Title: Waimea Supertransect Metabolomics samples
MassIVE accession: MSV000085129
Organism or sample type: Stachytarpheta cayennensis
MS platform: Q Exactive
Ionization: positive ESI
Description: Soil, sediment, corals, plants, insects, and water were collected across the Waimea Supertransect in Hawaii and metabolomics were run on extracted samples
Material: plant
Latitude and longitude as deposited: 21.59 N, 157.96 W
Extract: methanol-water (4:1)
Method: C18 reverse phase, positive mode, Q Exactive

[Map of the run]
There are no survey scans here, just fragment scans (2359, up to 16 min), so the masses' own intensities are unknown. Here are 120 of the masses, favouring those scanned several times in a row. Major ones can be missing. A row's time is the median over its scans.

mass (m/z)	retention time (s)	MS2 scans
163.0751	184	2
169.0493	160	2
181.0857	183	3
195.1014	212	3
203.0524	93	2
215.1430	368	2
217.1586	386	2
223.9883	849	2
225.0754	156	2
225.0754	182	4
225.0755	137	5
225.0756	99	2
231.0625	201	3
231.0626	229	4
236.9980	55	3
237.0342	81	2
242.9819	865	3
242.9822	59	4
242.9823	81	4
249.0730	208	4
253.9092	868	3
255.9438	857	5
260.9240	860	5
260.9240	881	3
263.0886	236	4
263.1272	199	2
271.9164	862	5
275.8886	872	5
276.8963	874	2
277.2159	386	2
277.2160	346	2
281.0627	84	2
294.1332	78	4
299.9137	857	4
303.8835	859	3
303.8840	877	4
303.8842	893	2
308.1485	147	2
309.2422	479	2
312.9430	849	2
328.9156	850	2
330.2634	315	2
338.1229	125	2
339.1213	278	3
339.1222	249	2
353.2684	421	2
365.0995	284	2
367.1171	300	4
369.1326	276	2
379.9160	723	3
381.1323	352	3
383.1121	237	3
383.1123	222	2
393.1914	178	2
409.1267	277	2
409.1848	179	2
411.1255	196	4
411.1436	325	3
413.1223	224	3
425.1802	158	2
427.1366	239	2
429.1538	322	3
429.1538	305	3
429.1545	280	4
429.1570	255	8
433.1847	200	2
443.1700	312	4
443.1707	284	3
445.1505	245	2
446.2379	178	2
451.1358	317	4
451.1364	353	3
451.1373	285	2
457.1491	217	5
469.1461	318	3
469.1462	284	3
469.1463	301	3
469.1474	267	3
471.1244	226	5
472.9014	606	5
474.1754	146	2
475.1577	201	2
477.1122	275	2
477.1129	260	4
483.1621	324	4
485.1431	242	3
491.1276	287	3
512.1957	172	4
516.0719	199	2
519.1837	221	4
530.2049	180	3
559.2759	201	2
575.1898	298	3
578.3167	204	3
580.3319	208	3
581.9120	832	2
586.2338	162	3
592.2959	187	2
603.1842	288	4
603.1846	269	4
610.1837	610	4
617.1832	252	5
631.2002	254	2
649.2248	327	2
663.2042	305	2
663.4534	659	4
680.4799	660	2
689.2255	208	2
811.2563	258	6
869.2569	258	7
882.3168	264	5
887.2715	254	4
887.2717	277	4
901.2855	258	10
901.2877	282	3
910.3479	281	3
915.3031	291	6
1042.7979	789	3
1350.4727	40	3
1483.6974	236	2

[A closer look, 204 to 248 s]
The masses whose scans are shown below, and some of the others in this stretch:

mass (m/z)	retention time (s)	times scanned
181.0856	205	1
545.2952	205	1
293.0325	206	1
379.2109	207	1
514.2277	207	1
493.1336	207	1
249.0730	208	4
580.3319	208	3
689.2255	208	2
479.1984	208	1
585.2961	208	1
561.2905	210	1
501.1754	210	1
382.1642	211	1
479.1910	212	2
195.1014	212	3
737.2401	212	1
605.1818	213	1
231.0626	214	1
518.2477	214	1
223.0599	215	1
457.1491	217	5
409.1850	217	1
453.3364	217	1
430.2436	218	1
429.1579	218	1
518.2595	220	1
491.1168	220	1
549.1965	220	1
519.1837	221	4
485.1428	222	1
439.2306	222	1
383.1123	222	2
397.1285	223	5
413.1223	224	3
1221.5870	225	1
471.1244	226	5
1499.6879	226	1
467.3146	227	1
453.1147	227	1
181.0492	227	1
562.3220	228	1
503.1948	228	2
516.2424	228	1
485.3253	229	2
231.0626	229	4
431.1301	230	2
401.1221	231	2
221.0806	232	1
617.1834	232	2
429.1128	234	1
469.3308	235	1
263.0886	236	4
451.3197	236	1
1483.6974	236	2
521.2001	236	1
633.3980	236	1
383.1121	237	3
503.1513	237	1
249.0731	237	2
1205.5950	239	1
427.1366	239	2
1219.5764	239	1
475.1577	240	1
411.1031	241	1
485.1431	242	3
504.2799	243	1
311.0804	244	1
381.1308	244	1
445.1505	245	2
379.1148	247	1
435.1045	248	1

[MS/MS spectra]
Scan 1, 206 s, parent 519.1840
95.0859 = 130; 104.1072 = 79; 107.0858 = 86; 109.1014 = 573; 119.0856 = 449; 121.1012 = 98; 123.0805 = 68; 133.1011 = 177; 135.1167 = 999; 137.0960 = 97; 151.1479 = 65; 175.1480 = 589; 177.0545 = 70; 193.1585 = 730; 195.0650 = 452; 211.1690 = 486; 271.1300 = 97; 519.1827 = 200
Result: Likely formula C24H32O11 ([M+Na]+, ion C24H32NaO11+). This scan alone may not settle the call.
Peak assignments:
- 95.0859 C7H11+
- 107.0858 C8H11+
- 109.1014 C8H13+
- 119.0856 C9H11+
- 121.1012 C9H13+
- 123.0805 C8H11O+
- 133.1011 C10H13+
- 135.1167 C10H15+
- 137.0960 C9H13O+
- 151.1479 C11H19+
- 175.1480 C13H19+
- 177.0545 C10H9O3+
- 193.1585 C13H21O+
- 195.0650 C10H11O4+
- 211.1690 C13H23O2+
- 271.1300 C15H20NaO3+
- 519.1827 C24H32NaO11+ precursor

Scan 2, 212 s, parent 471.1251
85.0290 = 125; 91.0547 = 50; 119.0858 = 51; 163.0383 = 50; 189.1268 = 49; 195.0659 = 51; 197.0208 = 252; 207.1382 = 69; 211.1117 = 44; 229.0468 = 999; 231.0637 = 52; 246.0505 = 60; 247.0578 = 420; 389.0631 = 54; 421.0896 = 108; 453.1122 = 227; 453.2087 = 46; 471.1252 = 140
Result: Likely formula C22H24O10 ([M+Na]+, ion C22H24NaO10+). This scan alone may not settle the call.
Peak assignments:
- 85.0290 C4H5O2+
- 91.0547 C7H7+
- 119.0858 C9H11+
- 163.0383 C9H7O3+
- 189.1268 C13H17O+
- 195.0659 C10H11O4+
- 197.0208 C10H6NaO3+
- 207.1382 C13H19O2+
- 211.1117 C15H15O+
- 229.0468 C11H10NaO4+
- 231.0637 C11H12NaO4+
- 247.0578 C11H12NaO5+
- 471.1252 C22H24NaO10+ precursor

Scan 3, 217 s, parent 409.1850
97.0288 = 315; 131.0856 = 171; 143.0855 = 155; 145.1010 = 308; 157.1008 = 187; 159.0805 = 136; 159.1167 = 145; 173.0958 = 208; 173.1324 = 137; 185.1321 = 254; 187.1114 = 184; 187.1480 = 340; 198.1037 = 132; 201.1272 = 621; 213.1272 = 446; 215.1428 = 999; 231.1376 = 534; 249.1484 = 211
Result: Ion formula C21H29O8+; adduct and structure open.
Peak assignments:
- 97.0288 C5H5O2+
- 131.0856 C10H11+
- 143.0855 C11H11+
- 145.1010 C11H13+
- 157.1008 C12H13+
- 159.0805 C11H11O+
- 159.1167 C12H15+
- 173.0958 C12H13O+
- 173.1324 C13H17+
- 185.1321 C14H17+
- 187.1114 C13H15O+
- 187.1480 C14H19+
- 198.1037 C14H14O+•
- 201.1272 C14H17O+
- 213.1272 C15H17O+
- 215.1428 C15H19O+
- 231.1376 C15H19O2+
- 249.1484 C15H21O3+

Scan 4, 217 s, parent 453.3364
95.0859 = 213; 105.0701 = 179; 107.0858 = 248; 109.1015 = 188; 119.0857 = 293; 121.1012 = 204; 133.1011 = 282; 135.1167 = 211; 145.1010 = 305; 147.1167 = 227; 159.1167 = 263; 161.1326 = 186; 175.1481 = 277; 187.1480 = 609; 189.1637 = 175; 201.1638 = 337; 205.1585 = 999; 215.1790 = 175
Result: Ion formula C30H45O3+; adduct and structure open. Class: Prenol lipids.
Peak assignments:
- 95.0859 C7H11+
- 105.0701 C8H9+
- 107.0858 C8H11+
- 109.1015 C8H13+
- 119.0857 C9H11+
- 121.1012 C9H13+
- 133.1011 C10H13+
- 135.1167 C10H15+
- 145.1010 C11H13+
- 147.1167 C11H15+
- 159.1167 C12H15+
- 161.1326 C12H17+
- 175.1481 C13H19+
- 187.1480 C14H19+
- 189.1637 C14H21+
- 201.1638 C15H21+
- 205.1585 C14H21O+
- 215.1790 C16H23+

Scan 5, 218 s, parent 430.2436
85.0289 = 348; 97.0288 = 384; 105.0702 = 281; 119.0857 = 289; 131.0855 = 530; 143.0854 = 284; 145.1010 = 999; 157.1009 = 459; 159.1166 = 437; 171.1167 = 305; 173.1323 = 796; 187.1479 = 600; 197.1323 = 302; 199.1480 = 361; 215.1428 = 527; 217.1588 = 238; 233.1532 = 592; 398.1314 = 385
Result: Likely formula C21H32O8 ([M+NH4]+, ion C21H36NO8+). Class: Prenol lipids.
Peak assignments:
- 85.0289 C4H5O2+
- 97.0288 C5H5O2+
- 105.0702 C8H9+
- 119.0857 C9H11+
- 131.0855 C10H11+
- 143.0854 C11H11+
- 145.1010 C11H13+
- 157.1009 C12H13+
- 159.1166 C12H15+
- 171.1167 C13H15+
- 173.1323 C13H17+
- 187.1479 C14H19+
- 197.1323 C15H17+
- 199.1480 C15H19+
- 215.1428 C15H19O+
- 217.1588 C15H21O+
- 233.1532 C15H21O2+

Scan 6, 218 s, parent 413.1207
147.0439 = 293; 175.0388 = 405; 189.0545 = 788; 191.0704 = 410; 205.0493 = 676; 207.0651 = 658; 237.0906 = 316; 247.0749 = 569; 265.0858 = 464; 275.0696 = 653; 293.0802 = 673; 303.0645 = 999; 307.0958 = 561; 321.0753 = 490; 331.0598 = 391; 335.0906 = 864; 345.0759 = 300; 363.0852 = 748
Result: The ion at 207.0651 would be the monomer if this is a proton-bound dimer. Formula candidates: C20H22NaO8+ 0.55. The first would be C20H22O8 as [M+Na]+. Under C20H22NaO8+: assigned product ions: 335.0906 C20H15O5+, 321.0753 C19H13O5+, 307.0958 C19H15O4+, 303.0645 C19H11O4+, 293.0802 C18H13O4+, 275.0696 C18H11O3+, 265.0858 C17H13O3+, 247.0749 C17H11O2+, 237.0906 C16H13O2+, 207.0651 C11H11O4+, 205.0493 C11H9O4+, 191.0704 C11H11O3+, 189.0545 C11H9O3+, 175.0388 C10H7O3+, 147.0439 C9H7O2+.

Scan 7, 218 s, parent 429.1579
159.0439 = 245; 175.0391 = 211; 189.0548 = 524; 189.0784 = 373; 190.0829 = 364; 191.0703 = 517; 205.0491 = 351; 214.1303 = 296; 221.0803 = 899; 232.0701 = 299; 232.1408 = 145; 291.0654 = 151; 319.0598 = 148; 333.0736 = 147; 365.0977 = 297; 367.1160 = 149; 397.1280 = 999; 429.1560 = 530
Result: No annotation.

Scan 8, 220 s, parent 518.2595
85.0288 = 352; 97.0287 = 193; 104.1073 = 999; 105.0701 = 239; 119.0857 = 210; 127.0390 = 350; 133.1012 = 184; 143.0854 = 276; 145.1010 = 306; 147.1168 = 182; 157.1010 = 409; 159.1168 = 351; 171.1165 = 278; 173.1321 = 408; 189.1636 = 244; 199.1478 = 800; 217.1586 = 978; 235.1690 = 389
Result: Ion formula C24H40NO11+; adduct and structure open.
Peak assignments:
- 85.0288 C4H5O2+
- 97.0287 C5H5O2+
- 105.0701 C8H9+
- 119.0857 C9H11+
- 127.0390 C6H7O3+
- 133.1012 C10H13+
- 143.0854 C11H11+
- 145.1010 C11H13+
- 147.1168 C11H15+
- 157.1010 C12H13+
- 159.1168 C12H15+
- 171.1165 C13H15+
- 173.1321 C13H17+
- 189.1636 C14H21+
- 199.1478 C15H19+
- 217.1586 C15H21O+
- 235.1690 C15H23O2+

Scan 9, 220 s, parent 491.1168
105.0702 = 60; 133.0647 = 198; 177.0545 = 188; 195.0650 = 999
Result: Best ion formula, uncertain: C23H23O12+. This ion alone may not settle the call.
Peak assignments:
- 105.0702 C8H9+
- 133.0647 C9H9O+
- 177.0545 C10H9O3+
- 195.0650 C10H11O4+

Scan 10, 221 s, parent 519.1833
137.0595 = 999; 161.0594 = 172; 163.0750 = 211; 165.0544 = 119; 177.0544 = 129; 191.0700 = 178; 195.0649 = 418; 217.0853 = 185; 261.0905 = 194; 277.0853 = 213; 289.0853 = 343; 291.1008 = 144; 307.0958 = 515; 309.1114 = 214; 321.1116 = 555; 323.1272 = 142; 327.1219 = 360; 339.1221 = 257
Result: Ion formula C26H31O11+; adduct and structure open.
Peak assignments:
- 137.0595 C8H9O2+
- 161.0594 C10H9O2+
- 163.0750 C10H11O2+
- 165.0544 C9H9O3+
- 177.0544 C10H9O3+
- 191.0700 C11H11O3+
- 195.0649 C10H11O4+
- 217.0853 C13H13O3+
- 261.0905 C18H13O2+
- 277.0853 C18H13O3+
- 291.1008 C19H15O3+
- 307.0958 C19H15O4+
- 309.1114 C19H17O4+
- 321.1116 C20H17O4+
- 323.1272 C20H19O4+
- 327.1219 C19H19O5+
- 339.1221 C20H19O5+

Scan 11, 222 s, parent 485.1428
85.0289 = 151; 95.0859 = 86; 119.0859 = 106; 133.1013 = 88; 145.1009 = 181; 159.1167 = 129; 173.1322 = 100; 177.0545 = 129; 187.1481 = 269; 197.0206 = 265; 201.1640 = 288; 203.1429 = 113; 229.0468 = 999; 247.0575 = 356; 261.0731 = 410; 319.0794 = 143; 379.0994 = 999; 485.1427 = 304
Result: Formula candidates: C23H26NaO10+ 0.09. Small ions: 173.1322 C13H17+, 159.1167 C12H15+, 145.1009 C11H13+, 133.1013 C10H13+, 119.0859 C9H11+, 95.0859 C7H11+, 85.0289 C4H5O2+.

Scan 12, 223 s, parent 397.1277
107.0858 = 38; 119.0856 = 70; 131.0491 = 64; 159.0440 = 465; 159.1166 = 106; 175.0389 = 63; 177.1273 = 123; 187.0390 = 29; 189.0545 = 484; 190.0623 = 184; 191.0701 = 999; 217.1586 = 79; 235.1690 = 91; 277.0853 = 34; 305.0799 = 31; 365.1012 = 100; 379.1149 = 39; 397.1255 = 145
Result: Ion formula C22H21O7+; adduct and structure open.
Peak assignments:
- 119.0856 C9H11+
- 131.0491 C9H7O+
- 159.0440 C10H7O2+
- 159.1166 C12H15+
- 175.0389 C10H7O3+
- 189.0545 C11H9O3+
- 190.0623 C11H10O3+•
- 191.0701 C11H11O3+
- 365.1012 C21H17O6+ loss of CH4O
- 397.1255 C22H21O7+ precursor

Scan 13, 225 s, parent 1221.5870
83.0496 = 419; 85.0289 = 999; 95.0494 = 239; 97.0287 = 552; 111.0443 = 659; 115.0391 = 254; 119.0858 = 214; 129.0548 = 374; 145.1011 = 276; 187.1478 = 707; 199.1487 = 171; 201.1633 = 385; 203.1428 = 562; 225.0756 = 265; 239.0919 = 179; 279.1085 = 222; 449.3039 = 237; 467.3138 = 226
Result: Ion formula C58H93O27+; adduct and structure open. Class: Prenol lipids.
Peak assignments:
- 83.0496 C5H7O+
- 85.0289 C4H5O2+
- 95.0494 C6H7O+
- 97.0287 C5H5O2+
- 111.0443 C6H7O2+
- 115.0391 C5H7O3+
- 119.0858 C9H11+
- 129.0548 C6H9O3+
- 145.1011 C11H13+
- 187.1478 C14H19+
- 199.1487 C15H19+
- 201.1633 C15H21+
- 203.1428 C14H19O+
- 225.0756 C11H13O5+
- 239.0919 C12H15O5+
- 279.1085 C11H19O8+
- 449.3039 C30H41O3+

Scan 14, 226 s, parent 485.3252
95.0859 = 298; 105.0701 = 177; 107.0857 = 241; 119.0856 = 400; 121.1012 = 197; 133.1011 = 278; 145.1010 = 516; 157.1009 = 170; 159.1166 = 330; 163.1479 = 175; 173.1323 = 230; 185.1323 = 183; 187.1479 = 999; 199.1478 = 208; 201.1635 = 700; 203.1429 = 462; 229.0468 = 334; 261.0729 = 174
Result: Ion formula C30H45O5+; adduct and structure open. Class: Prenol lipids.
Peak assignments:
- 95.0859 C7H11+
- 105.0701 C8H9+
- 107.0857 C8H11+
- 119.0856 C9H11+
- 121.1012 C9H13+
- 133.1011 C10H13+
- 145.1010 C11H13+
- 157.1009 C12H13+
- 159.1166 C12H15+
- 163.1479 C12H19+
- 173.1323 C13H17+
- 185.1323 C14H17+
- 187.1479 C14H19+
- 199.1478 C15H19+
- 201.1635 C15H21+
- 203.1429 C14H19O+

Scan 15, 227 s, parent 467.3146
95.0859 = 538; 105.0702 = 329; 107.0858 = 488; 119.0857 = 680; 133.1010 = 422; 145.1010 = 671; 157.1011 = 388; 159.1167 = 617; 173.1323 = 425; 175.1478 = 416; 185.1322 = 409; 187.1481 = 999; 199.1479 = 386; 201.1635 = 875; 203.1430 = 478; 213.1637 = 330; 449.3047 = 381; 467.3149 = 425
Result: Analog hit: Asiatic Acid | CC1CCC2(C(=O)O)CCC3(C)C(=CCC4C5(C)CC(O)C(O)C(C)(CO)C5CCC43C)C2C1C | [M+H-H2O]+ | delta -4.0313 | -H4. Ion formula C30H43O4+. The formula is firmer than the structure.
Peak assignments:
- 95.0859 C7H11+
- 105.0702 C8H9+
- 107.0858 C8H11+
- 119.0857 C9H11+
- 133.1010 C10H13+
- 145.1010 C11H13+
- 157.1011 C12H13+
- 159.1167 C12H15+
- 173.1323 C13H17+
- 175.1478 C13H19+
- 185.1322 C14H17+
- 187.1481 C14H19+
- 199.1479 C15H19+
- 201.1635 C15H21+
- 213.1637 C16H21+
- 449.3047 C30H41O3+ loss of H2O
- 467.3149 C30H43O4+ precursor

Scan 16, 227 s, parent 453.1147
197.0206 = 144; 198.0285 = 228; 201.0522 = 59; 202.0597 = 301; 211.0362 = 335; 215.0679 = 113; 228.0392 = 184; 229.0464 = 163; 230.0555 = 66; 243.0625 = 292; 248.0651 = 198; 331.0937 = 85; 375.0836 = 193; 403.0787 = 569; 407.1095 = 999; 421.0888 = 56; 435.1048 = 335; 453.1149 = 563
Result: Likely metal adduct ion.

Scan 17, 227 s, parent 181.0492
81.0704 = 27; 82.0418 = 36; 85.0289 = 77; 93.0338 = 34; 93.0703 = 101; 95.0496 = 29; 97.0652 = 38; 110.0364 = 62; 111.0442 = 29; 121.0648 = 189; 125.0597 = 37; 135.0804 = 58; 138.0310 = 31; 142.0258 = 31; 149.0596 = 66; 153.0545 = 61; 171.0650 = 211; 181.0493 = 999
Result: Ion formula C9H9O4+; adduct and structure open.
Peak assignments:
- 81.0704 C6H9+ loss of C3O4
- 85.0289 C4H5O2+ loss of C5H4O2
- 93.0338 C6H5O+ loss of C3H4O3
- 93.0703 C7H9+ loss of C2O4
- 95.0496 C6H7O+ loss of C3H2O3
- 97.0652 C6H9O+ loss of C3O3
- 110.0364 C6H6O2+•
- 111.0442 C6H7O2+ loss of C3H2O2
- 125.0597 C7H9O2+ loss of C2O2
- 138.0310 C7H6O3+•
- 142.0258 C6H6O4+•
- 153.0545 C8H9O3+ loss of CO
- 181.0493 C9H9O4+ precursor

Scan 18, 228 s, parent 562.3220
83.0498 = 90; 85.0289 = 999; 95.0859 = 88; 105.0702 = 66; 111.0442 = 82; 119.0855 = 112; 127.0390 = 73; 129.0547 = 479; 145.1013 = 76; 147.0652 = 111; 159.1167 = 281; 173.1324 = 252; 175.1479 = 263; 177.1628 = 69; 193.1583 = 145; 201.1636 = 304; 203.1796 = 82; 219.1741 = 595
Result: Likely formula C27H44O11 ([M+NH4]+, ion C27H48NO11+).
Peak assignments:
- 83.0498 C5H7O+
- 85.0289 C4H5O2+
- 95.0859 C7H11+
- 105.0702 C8H9+
- 111.0442 C6H7O2+
- 119.0855 C9H11+
- 127.0390 C6H7O3+
- 129.0547 C6H9O3+
- 145.1013 C11H13+
- 147.0652 C6H11O4+
- 159.1167 C12H15+
- 173.1324 C13H17+
- 175.1479 C13H19+
- 193.1583 C13H21O+
- 201.1636 C15H21+
- 203.1796 C15H23+
- 219.1741 C15H23O+

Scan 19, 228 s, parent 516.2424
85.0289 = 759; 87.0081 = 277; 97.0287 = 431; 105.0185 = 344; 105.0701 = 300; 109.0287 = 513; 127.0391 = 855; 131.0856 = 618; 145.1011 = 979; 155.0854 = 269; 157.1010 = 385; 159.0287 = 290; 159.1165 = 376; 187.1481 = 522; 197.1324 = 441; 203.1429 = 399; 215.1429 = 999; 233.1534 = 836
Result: Likely formula C24H34O11 ([M+NH4]+, ion C24H38NO11+).
Peak assignments:
- 85.0289 C4H5O2+
- 87.0081 C3H3O3+
- 97.0287 C5H5O2+
- 105.0185 C3H5O4+
- 105.0701 C8H9+
- 109.0287 C6H5O2+
- 127.0391 C6H7O3+
- 131.0856 C10H11+
- 145.1011 C11H13+
- 155.0854 C12H11+
- 157.1010 C12H13+
- 159.0287 C6H7O5+
- 159.1165 C12H15+
- 187.1481 C14H19+
- 197.1324 C15H17+
- 203.1429 C14H19O+
- 215.1429 C15H19O+
- 233.1534 C15H21O2+

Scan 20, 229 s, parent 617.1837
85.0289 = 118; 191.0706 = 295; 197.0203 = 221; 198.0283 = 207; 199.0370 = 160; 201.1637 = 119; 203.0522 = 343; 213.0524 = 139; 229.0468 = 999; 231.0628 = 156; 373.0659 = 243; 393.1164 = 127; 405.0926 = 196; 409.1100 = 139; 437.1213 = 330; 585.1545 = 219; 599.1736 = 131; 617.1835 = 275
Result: Likely formula C28H34O14 ([M+Na]+, ion C28H34NaO14+).
Peak assignments:
- 85.0289 C4H5O2+
- 191.0706 C11H11O3+
- 197.0203 C10H6NaO3+
- 198.0283 C10H7NaO3+•
- 199.0370 C10H8NaO3+
- 201.1637 C15H21+
- 203.0522 C6H12NaO6+
- 213.0524 C11H10NaO3+
- 229.0468 C11H10NaO4+
- 231.0628 C11H12NaO4+
- 393.1164 C17H22NaO9+
- 409.1100 C17H22NaO10+
- 437.1213 C22H22NaO8+
- 599.1736 C28H32NaO13+ loss of H2O
- 617.1835 C28H34NaO14+ precursor

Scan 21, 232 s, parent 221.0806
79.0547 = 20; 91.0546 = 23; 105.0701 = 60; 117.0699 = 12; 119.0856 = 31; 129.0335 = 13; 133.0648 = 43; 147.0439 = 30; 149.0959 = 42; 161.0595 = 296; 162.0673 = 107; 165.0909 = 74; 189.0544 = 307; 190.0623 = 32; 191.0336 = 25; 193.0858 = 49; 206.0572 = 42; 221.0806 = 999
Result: Ion formula C12H13O4+; adduct and structure open.
Peak assignments:
- 79.0547 C6H7+
- 91.0546 C7H7+
- 105.0701 C8H9+
- 117.0699 C9H9+
- 119.0856 C9H11+
- 129.0335 C9H5O+ loss of C3H8O3
- 133.0648 C9H9O+ loss of C3H4O3
- 147.0439 C9H7O2+ loss of C3H6O2
- 149.0959 C10H13O+ loss of C2O3
- 161.0595 C10H9O2+ loss of C2H4O2
- 162.0673 C10H10O2+•
- 165.0909 C10H13O2+ loss of C2O2
- 189.0544 C11H9O3+ loss of CH4O
- 190.0623 C11H10O3+•
- 191.0336 C10H7O4+ loss of C2H6
- 193.0858 C11H13O3+ loss of CO
- 206.0572 C11H10O4+•
- 221.0806 C12H13O4+ precursor

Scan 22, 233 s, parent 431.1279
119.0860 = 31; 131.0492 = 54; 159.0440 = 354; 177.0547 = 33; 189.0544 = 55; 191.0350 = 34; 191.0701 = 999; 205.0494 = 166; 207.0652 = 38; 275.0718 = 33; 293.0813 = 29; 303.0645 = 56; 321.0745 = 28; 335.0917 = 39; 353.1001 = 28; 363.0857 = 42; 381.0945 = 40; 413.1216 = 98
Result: Probably not a sample metabolite as such: calcium adduct ion, CaC17H29NO7S+.

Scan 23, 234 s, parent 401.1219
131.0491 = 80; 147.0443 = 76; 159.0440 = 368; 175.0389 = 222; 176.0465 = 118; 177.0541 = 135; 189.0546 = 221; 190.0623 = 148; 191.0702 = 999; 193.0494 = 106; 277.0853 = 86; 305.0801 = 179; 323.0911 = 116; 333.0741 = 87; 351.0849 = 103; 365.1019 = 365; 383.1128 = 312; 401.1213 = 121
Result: Ion formula C21H21O8+; adduct and structure open.
Peak assignments:
- 131.0491 C9H7O+
- 147.0443 C9H7O2+
- 159.0440 C10H7O2+
- 175.0389 C10H7O3+
- 176.0465 C10H8O3+•
- 177.0541 C10H9O3+
- 189.0546 C11H9O3+
- 190.0623 C11H10O3+•
- 191.0702 C11H11O3+
- 193.0494 C10H9O4+
- 277.0853 C18H13O3+
- 305.0801 C19H13O4+
- 323.0911 C19H15O5+ loss of C2H6O3
- 365.1019 C21H17O6+ loss of 2 H2O
- 383.1128 C21H19O7+ loss of H2O
- 401.1213 C21H21O8+ precursor

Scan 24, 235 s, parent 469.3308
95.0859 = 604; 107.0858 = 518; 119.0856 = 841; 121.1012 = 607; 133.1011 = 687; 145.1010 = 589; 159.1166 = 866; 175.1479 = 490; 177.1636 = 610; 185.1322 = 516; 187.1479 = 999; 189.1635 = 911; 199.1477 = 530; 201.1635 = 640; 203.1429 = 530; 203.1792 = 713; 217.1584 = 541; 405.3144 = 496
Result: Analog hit: Asiatic Acid | CC1CCC2(C(=O)O)CCC3(C)C(=CCC4C5(C)CC(O)C(O)C(C)(CO)C5CCC43C)C2C1C | [M+H-H2O]+ | delta -2.0157 | -H2. Ion formula C30H45O4+. The link is tentative.
Peak assignments:
- 95.0859 C7H11+
- 107.0858 C8H11+
- 119.0856 C9H11+
- 121.1012 C9H13+
- 133.1011 C10H13+
- 145.1010 C11H13+
- 159.1166 C12H15+
- 175.1479 C13H19+
- 177.1636 C13H21+
- 185.1322 C14H17+
- 187.1479 C14H19+
- 189.1635 C14H21+
- 199.1477 C15H19+
- 201.1635 C15H21+
- 203.1429 C14H19O+
- 203.1792 C15H23+
- 217.1584 C15H21O+
- 405.3144 C29H41O+ loss of CH2O2 + H2O

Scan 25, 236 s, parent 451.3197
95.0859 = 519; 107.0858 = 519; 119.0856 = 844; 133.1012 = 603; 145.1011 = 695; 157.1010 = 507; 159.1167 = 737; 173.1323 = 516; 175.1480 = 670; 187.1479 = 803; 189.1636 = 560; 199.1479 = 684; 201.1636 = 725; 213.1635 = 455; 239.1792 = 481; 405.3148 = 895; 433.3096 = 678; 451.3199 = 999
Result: Ion formula C30H43O3+; adduct and structure open. Class: Prenol lipids. May be an in-source fragment.
Peak assignments:
- 95.0859 C7H11+
- 107.0858 C8H11+
- 119.0856 C9H11+
- 133.1012 C10H13+
- 145.1011 C11H13+
- 157.1010 C12H13+
- 159.1167 C12H15+
- 173.1323 C13H17+
- 175.1480 C13H19+
- 187.1479 C14H19+
- 189.1636 C14H21+
- 199.1479 C15H19+
- 201.1636 C15H21+
- 213.1635 C16H21+
- 239.1792 C18H23+
- 405.3148 C29H41O+ loss of CH2O2
- 433.3096 C30H41O2+ loss of H2O
- 451.3199 C30H43O3+ precursor

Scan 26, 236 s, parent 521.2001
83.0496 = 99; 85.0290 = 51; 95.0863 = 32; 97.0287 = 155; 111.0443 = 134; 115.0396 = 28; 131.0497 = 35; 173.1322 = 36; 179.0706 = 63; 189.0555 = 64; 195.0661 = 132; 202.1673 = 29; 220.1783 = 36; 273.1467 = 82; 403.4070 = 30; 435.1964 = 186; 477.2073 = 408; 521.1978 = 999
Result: Likely formula C24H34O11 ([M+Na]+, ion C24H34NaO11+). This scan alone may not settle the call.
Peak assignments:
- 83.0496 C5H7O+
- 85.0290 C4H5O2+
- 95.0863 C7H11+
- 97.0287 C5H5O2+
- 111.0443 C6H7O2+
- 115.0396 C5H7O3+
- 131.0497 C9H7O+
- 173.1322 C13H17+
- 179.0706 C10H11O3+
- 189.0555 C11H9O3+
- 195.0661 C10H11O4+
- 273.1467 C15H22NaO3+
- 521.1978 C24H34NaO11+ precursor

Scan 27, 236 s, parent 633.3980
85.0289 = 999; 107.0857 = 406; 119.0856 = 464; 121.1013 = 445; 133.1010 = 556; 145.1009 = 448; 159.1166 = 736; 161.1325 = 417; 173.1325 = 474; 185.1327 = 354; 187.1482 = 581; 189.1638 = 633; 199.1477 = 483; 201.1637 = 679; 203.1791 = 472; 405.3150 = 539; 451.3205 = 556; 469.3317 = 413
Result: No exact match. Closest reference: 3-(Hexopyranosyloxy)-2,6,23-trihydroxyolean-12-en-28-oic acid, CC1(C)CCC2(C(=O)O)CCC3(C)C(=CCC4C5(C)CC(O)C(OC6OC(CO)C(O)C(O)C6O)C(C)(CO)C5C(O)CC43C)C2C1 ([M+H]+ 667.4052), shifted by -34.0055 (-H2O2). Ion C36H57O9+, neutral C36H56O9. The formula is firmer than the structure.
Peak assignments:
- 107.0857 C8H11+
- 119.0856 C9H11+
- 121.1013 C9H13+
- 133.1010 C10H13+
- 145.1009 C11H13+
- 159.1166 C12H15+
- 161.1325 C12H17+
- 173.1325 C13H17+
- 187.1482 C14H19+
- 189.1638 C14H21+
- 199.1477 C15H19+
- 201.1637 C15H21+
- 203.1791 C15H23+
- 405.3150 C29H41O+
- 451.3205 C30H43O3+
- 469.3317 C30H45O4+

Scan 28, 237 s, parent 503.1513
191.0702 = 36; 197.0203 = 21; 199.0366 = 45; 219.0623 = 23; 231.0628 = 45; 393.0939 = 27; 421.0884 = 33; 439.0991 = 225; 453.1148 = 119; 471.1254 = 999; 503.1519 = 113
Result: Best ion formula, uncertain: C23H28NaO11+.
Peak assignments:
- 199.0366 C10H8NaO3+
- 231.0628 C11H12NaO4+
- 471.1254 C22H24NaO10+ loss of CH4O
- 503.1519 C23H28NaO11+ precursor

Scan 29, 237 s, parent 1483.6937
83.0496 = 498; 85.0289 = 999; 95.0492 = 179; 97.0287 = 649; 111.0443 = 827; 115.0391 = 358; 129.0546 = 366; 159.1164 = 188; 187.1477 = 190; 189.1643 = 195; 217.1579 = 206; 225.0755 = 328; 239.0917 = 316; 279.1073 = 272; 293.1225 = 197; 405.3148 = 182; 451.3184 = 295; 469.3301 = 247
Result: Small ions: 129.0546 C6H9O3+, 115.0391 C5H7O3+, 111.0443 C6H7O2+, 97.0287 C5H5O2+, 95.0492 C6H7O+, 85.0289 C4H5O2+, 83.0496 C5H7O+.

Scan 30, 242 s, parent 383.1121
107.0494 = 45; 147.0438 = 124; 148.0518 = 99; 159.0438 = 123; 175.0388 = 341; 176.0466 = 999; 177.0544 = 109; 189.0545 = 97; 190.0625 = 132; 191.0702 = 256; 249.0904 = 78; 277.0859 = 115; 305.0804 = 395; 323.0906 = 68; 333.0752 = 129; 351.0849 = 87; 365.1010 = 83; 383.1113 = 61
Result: Ion formula C21H19O7+; adduct and structure open.
Peak assignments:
- 107.0494 C7H7O+
- 147.0438 C9H7O2+
- 159.0438 C10H7O2+
- 175.0388 C10H7O3+
- 176.0466 C10H8O3+•
- 177.0544 C10H9O3+
- 189.0545 C11H9O3+
- 190.0625 C11H10O3+•
- 191.0702 C11H11O3+
- 249.0904 C17H13O2+
- 277.0859 C18H13O3+
- 305.0804 C19H13O4+ loss of C2H6O3
- 323.0906 C19H15O5+ loss of C2H4O2
- 333.0752 C20H13O5+
- 365.1010 C21H17O6+ loss of H2O
- 383.1113 C21H19O7+ precursor

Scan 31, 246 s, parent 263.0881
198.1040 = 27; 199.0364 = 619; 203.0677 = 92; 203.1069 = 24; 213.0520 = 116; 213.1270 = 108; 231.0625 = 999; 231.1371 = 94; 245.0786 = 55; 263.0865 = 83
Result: Formula candidates: C10H19N2O2S2+ 0.25. Mass differences fit CH4O to 231.0625.

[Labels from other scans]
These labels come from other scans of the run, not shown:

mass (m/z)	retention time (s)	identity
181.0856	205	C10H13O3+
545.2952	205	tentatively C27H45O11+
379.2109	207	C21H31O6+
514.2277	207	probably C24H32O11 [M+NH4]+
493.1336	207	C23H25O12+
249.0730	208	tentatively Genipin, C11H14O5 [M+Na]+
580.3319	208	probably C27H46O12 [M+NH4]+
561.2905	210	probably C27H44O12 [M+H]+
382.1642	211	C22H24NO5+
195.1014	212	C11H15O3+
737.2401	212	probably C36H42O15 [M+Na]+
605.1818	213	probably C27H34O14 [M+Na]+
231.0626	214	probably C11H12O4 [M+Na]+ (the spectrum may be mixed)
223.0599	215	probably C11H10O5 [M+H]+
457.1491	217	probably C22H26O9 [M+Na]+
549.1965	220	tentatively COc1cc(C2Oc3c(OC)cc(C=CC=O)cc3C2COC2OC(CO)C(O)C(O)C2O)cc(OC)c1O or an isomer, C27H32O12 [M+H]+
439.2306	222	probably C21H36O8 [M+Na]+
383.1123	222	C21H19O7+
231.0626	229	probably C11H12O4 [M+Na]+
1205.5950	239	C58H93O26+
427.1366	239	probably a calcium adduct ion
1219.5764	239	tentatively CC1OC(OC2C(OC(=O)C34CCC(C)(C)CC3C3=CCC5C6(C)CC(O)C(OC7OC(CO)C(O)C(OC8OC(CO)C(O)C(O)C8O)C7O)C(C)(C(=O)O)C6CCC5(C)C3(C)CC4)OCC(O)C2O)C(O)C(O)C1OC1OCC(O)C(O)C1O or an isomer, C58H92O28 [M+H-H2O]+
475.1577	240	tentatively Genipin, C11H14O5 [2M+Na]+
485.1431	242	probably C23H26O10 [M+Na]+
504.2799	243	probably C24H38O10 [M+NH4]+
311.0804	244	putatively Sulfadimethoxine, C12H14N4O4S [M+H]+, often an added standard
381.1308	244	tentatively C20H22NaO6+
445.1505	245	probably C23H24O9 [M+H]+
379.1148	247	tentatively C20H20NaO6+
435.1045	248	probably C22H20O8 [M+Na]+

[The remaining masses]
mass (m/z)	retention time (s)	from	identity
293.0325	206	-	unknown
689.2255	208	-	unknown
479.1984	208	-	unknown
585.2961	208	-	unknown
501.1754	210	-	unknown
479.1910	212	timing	probably [M+H-H2O]+ of the molecule that gives 514.2277 (C24H32O11)
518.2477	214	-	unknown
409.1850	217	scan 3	C21H29O8+
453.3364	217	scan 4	C30H45O3+
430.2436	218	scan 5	probably C21H32O8 [M+NH4]+
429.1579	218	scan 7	unknown
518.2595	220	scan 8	C24H40NO11+
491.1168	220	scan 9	tentatively C23H23O12+
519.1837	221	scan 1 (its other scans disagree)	probably C24H32O11 [M+Na]+
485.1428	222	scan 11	unknown
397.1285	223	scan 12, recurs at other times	C22H21O7+ (perhaps background, or a peak's tail)
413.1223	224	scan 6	unknown
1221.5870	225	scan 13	C58H93O27+
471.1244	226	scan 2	probably C22H24O10 [M+Na]+
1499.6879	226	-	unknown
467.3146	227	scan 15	C30H43O4+
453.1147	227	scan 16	probably a metal adduct ion
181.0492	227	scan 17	C9H9O4+
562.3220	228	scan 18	probably C27H44O11 [M+NH4]+
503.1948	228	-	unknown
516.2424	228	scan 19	probably C24H34O11 [M+NH4]+
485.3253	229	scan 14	C30H45O5+
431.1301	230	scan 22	probably a calcium adduct ion
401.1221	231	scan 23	C21H21O8+
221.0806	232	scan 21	C12H13O4+
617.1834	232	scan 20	probably C28H34O14 [M+Na]+
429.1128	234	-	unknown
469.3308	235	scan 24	C30H45O4+
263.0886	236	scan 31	unknown
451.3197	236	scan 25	C30H43O3+
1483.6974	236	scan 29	unknown
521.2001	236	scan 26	probably C24H34O11 [M+Na]+
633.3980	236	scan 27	probably C36H56O9 [M+H]+
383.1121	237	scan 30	C21H19O7+
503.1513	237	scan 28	tentatively C23H28NaO11+
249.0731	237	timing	probably [M+Na]+ of the molecule that gives 475.1577 (tentatively Genipin)
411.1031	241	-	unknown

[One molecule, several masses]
- At 207 s, 2 masses probably come from one molecule, C24H32O11: 514.2277 [M+NH4]+ and 479.1910 [M+H-H2O]+.
- At 240 s, 2 masses probably come from one molecule, tentatively Genipin (C11H14O5): 475.1577 [2M+Na]+ and 249.0731 [M+Na]+.